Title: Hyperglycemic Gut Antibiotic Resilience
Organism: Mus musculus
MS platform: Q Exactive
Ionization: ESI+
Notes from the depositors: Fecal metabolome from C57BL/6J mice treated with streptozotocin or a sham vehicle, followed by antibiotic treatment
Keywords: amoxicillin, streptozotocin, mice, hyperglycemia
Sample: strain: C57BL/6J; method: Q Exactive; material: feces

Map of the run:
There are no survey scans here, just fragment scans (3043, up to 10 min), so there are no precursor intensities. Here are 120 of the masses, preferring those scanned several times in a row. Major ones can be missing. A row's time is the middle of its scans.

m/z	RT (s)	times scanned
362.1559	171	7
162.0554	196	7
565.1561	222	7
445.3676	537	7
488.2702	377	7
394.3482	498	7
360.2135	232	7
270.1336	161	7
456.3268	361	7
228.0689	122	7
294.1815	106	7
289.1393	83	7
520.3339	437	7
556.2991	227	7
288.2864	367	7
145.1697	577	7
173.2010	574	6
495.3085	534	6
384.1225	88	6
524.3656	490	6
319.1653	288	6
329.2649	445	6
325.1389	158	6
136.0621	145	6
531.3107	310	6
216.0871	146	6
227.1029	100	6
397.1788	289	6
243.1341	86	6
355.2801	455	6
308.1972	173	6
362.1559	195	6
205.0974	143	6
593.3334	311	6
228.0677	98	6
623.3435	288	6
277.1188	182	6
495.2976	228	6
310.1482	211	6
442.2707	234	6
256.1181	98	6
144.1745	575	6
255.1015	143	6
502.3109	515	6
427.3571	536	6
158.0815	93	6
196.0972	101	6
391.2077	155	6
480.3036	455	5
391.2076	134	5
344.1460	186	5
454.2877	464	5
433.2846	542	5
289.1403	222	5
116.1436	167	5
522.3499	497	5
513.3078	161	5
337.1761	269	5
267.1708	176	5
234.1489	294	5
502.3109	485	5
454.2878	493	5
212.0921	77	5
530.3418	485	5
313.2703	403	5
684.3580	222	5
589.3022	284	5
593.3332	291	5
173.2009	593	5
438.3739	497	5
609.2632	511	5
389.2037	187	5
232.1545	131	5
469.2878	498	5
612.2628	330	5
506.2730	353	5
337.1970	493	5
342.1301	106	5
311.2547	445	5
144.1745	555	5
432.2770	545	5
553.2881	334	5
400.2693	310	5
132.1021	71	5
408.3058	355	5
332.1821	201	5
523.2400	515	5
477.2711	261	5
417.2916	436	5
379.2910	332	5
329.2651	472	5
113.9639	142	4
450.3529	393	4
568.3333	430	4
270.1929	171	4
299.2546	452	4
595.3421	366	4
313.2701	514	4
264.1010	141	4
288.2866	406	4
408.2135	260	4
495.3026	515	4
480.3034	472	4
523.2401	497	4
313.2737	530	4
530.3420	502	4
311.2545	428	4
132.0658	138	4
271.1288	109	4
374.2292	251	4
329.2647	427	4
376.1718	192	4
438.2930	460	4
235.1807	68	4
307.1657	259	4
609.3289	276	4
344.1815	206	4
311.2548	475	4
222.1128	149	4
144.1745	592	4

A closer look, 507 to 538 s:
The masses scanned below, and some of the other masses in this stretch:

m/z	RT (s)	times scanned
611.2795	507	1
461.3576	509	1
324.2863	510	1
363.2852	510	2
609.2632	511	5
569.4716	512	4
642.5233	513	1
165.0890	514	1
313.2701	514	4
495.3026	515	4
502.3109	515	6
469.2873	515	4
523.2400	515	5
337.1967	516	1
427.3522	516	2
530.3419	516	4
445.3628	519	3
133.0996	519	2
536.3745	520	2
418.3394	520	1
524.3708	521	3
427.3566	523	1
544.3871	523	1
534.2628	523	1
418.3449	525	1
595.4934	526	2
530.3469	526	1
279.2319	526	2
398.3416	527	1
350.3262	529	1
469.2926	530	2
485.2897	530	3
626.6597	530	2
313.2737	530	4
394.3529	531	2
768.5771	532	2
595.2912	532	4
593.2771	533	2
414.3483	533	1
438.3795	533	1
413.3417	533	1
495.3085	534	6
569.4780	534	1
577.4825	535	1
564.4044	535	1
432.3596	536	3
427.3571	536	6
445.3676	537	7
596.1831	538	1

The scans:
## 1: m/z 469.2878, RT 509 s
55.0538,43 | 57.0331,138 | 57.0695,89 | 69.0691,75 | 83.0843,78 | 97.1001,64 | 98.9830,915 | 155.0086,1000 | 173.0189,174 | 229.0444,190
Low-mass fragments fit 69.0691 C5H9+, 57.0695 C4H9+, 57.0331 C3H5O+.

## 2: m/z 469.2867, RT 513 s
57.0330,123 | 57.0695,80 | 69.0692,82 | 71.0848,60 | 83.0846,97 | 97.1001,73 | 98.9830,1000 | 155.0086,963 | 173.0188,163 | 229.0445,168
Low-mass fragments fit 71.0848 C5H11+, 69.0692 C5H9+, 57.0695 C4H9+, 57.0330 C3H5O+.

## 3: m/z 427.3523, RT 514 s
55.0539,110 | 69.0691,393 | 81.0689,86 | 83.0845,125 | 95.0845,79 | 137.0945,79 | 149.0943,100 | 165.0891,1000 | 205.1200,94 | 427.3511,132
Low-mass fragments fit 69.0691 C5H9+, 55.0539 C4H7+.

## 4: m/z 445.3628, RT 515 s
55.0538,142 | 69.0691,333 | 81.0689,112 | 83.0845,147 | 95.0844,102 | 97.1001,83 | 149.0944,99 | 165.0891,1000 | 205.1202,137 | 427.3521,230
Neutral losses: H2O to 427.3521. Low-mass fragments fit 69.0691 C5H9+, 55.0538 C4H7+.

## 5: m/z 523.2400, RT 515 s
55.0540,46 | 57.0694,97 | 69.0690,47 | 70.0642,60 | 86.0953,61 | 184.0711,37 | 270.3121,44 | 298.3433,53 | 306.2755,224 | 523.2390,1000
Low-mass fragments fit 57.0694 C4H9+, 55.0540 C4H7+.

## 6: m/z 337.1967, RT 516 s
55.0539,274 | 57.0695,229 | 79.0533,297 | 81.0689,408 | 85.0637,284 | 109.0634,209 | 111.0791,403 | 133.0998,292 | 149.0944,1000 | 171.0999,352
Low-mass fragments fit 57.0695 C4H9+, 55.0539 C4H7+.

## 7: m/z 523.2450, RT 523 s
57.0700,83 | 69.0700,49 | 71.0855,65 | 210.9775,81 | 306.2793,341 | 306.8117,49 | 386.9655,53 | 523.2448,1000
Ion formula probably C22H45KO9P+. Another ion of the same compound would help confirm this.

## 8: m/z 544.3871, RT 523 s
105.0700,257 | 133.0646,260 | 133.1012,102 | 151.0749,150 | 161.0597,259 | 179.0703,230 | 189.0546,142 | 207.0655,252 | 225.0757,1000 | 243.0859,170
Low-mass fragments fit 133.1012 C10H13+, 105.0700 C8H9+.

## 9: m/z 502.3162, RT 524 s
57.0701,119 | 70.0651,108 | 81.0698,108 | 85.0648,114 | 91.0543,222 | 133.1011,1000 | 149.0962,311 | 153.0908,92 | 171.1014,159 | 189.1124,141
Fragment formulas: 149.0962 C10H13O+, 133.1011 C10H13+, 91.0543 C7H7+. [M+NH4]+ of C29H40O6, probably CCCc1ccc(C2OC(C(O)CO)C3OC(c4ccc(CCC)cc4)OC(CCC)C3O2)cc1. Class: Benzene and substituted derivatives.
Possible structures for C29H40O6 [M+NH4]+ (probability): CCCc1ccc(C2OC(C(O)CO)C3OC(c4ccc(CCC)cc4)OC(CCC)C3O2)cc1, p=0.79 | something else, p=0.21

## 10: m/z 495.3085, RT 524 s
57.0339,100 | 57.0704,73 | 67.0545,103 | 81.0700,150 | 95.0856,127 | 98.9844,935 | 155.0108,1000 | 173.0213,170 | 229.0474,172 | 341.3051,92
Assigned product ions: 229.0474 C6H14O7P+, 155.0108 C3H8O5P+, 98.9844 H4O4P+. C24H48O8P+; most likely C24H47O8P as [M+H]+. No structure assigned. Class: Glycerophospholipids.

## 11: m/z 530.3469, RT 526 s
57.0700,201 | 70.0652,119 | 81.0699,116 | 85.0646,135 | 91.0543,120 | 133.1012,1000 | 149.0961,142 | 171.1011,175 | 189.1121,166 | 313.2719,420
Peaks explained: 189.1121 C9H17O4+, 171.1011 C9H15O3+, 133.1012 C10H13+, 57.0700 C4H9+. C31H48NO6+; most likely C31H44O6 as [M+NH4]+. No structure assigned. Class: Benzene and substituted derivatives.

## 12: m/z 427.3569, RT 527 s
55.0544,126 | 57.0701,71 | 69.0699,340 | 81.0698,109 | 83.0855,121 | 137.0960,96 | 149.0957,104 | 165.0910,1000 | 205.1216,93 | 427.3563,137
Assigned product ions: 165.0910 C10H13O2+, 149.0957 C10H13O+, 83.0855 C6H11+, 81.0698 C6H9+, 69.0699 C5H9+, 55.0544 C4H7+. C29H47O2+; most likely C29H46O2 as [M+H]+. No structure assigned. Class: Prenol lipids.
Possible structures for C29H46O2 [M+H]+ (probability): CC(C)=CCCC(C)=CCCC(C)CCCC1(C)CCc2c(C)c(O)c(C)c(C)c2O1, p=0.49 | something else, p=0.51

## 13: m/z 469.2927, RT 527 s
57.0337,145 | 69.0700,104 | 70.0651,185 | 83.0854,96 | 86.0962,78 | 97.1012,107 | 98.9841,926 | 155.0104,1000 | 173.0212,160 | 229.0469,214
Low-mass fragments fit 97.1012 C7H13+, 83.0854 C6H11+, 70.0651 C4H8N+, 69.0700 C5H9+, 57.0337 C3H5O+.

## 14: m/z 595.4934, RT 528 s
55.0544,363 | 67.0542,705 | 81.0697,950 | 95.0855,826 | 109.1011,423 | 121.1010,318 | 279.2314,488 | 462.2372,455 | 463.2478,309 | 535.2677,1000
Low-mass fragments fit 109.1011 C8H13+, 95.0855 C7H11+, 81.0697 C6H9+, 67.0542 C5H7+, 55.0544 C4H7+.

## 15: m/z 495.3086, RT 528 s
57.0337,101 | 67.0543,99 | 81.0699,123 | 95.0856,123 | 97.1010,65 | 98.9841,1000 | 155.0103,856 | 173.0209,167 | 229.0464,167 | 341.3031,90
Fragments: 229.0464 C6H14O7P+, 155.0103 C3H8O5P+, 98.9841 H4O4P+. C24H48O8P+; most likely C24H47O8P as [M+H]+. No structure assigned. Class: Glycerophospholipids.

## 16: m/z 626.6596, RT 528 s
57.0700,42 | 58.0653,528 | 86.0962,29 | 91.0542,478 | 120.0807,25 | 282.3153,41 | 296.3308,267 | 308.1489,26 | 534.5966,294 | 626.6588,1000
Fragment formulas: 534.5966 C37H76N+, 91.0542 C7H7+, 58.0653 C3H8N+. Tentatively benzyl-methyl-dioctadecylazanium, CCCCCCCCCCCCCCCCCC[N+](C)(CCCCCCCCCCCCCCCCCC)Cc1ccccc1 or a related isomer (C44H84N, [M]+). Class: Benzene and substituted derivatives.

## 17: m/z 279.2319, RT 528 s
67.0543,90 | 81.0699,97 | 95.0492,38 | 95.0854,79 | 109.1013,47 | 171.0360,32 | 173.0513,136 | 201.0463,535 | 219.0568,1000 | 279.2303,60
Assigned product ions: 81.0699 C6H9+, 67.0543 C5H7+. Ion formula C18H31O2+; adduct and structure open. May be an in-source fragment.

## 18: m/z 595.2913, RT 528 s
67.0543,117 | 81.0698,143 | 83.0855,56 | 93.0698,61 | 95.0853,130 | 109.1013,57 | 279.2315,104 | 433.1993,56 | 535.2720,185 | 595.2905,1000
Low-mass fragments fit 109.1013 C8H13+, 95.0853 C7H11+, 93.0698 C7H9+, 81.0698 C6H9+, 67.0543 C5H7+.

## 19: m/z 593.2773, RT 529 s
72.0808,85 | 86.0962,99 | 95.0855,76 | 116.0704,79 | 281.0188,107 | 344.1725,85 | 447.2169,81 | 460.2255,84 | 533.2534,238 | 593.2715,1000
Neutral losses: C6H10O4 to 447.2169. Low-mass fragments fit 116.0704 C5H10NO2+, 95.0855 C7H11+, 86.0962 C5H12N+, 72.0808 C4H10N+.

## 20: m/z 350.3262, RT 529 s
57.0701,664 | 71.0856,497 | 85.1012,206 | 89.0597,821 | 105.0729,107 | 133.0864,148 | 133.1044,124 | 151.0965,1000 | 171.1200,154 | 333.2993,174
Peaks explained: 151.0965 C6H15O4+, 57.0701 C4H9+. Tentatively 2-[2-(2-tridecoxyethoxy)ethoxy]ethanol, CCCCCCCCCCCCCOCCOCCOCCO or a related isomer (C19H40O4, [M+NH4]+). Class: Organooxygen compounds.

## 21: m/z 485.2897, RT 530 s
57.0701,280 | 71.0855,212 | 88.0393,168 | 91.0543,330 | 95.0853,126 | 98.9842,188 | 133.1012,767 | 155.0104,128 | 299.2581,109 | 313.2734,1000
Fragment formulas: 313.2734 C19H37O3+, 133.1012 C10H13+, 91.0543 C7H7+. A weak lead: LPG 16:0, C22H45O9P, [M+H]+.

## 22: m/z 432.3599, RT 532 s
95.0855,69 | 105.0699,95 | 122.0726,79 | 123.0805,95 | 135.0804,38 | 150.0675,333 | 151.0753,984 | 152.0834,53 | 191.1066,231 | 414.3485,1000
Candidate ion formulas, none certain: C26H46N3O2+ 0.81. If right, neutral C26H45N3O2, [M+H]+. Under C26H46N3O2+: assigned product ions: 414.3485 C26H44N3O+, 191.1066 C12H15O2+, 151.0753 C9H11O2+, 123.0805 C8H11O+, 105.0699 C8H9+, 95.0855 C7H11+. Neutral losses: H2O to 414.3485.

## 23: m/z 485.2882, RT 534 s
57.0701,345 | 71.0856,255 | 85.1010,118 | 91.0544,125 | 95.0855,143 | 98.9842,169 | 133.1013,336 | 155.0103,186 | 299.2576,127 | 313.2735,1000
Fragments: 313.2735 C19H37O3+, 57.0701 C4H9+. A weak lead: LPG 16:0, C22H45O9P, [M+H]+.

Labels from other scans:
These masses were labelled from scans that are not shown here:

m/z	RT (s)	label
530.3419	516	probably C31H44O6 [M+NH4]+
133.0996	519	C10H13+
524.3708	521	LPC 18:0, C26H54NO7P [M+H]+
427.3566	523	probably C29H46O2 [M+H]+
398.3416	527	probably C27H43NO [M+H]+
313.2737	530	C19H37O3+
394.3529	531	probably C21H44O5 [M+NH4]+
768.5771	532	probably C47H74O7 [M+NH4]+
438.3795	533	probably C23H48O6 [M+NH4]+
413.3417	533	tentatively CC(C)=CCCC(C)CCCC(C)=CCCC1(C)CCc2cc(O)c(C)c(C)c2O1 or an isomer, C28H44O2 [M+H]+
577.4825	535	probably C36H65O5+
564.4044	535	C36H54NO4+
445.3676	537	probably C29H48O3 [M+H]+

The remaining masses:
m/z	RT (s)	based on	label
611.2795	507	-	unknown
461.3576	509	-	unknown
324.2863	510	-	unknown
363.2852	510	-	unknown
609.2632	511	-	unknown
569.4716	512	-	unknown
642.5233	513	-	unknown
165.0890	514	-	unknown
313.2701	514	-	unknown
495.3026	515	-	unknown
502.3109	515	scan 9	likely CCCc1ccc(C2OC(C(O)CO)C3OC(c4ccc(CCC)cc4)OC(CCC)C3O2)cc1, C29H40O6 [M+NH4]+
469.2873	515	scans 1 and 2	unknown
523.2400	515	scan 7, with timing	tentatively C22H45KO9P+, though it may just be [M+K]+ of the molecule that gives 502.3109 (C29H40O6)
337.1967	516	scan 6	unknown
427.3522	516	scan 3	unknown
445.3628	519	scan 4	unknown
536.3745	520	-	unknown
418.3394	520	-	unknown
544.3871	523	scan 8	unknown
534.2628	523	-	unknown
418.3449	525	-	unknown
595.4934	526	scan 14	unknown
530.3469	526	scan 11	probably C31H44O6 [M+NH4]+
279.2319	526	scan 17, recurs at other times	probably C18H31O2+ (perhaps background, or a peak's tail)
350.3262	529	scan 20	tentatively 2-[2-(2-tridecoxyethoxy)ethoxy]ethanol or an isomer, C19H40O4 [M+NH4]+, usually a lab contaminant
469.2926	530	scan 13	unknown
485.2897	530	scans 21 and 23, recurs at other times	tentatively LPG 16:0, C22H45O9P [M+H]+ (perhaps background, or a peak's tail)
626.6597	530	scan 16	tentatively benzyl-methyl-dioctadecylazanium or an isomer, C44H84N [M]+, usually a lab contaminant
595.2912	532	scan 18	unknown
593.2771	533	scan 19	unknown
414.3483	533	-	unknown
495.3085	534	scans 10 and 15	probably C24H47O8P [M+H]+
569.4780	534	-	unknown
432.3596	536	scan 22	unknown
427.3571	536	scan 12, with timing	probably [M+H-H2O]+ of the molecule that gives 445.3676 (C29H48O3)
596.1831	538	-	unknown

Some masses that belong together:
- At 537 s, 2 masses probably come from one molecule, C29H48O3: 445.3676 [M+H]+ and 427.3571 [M+H-H2O]+.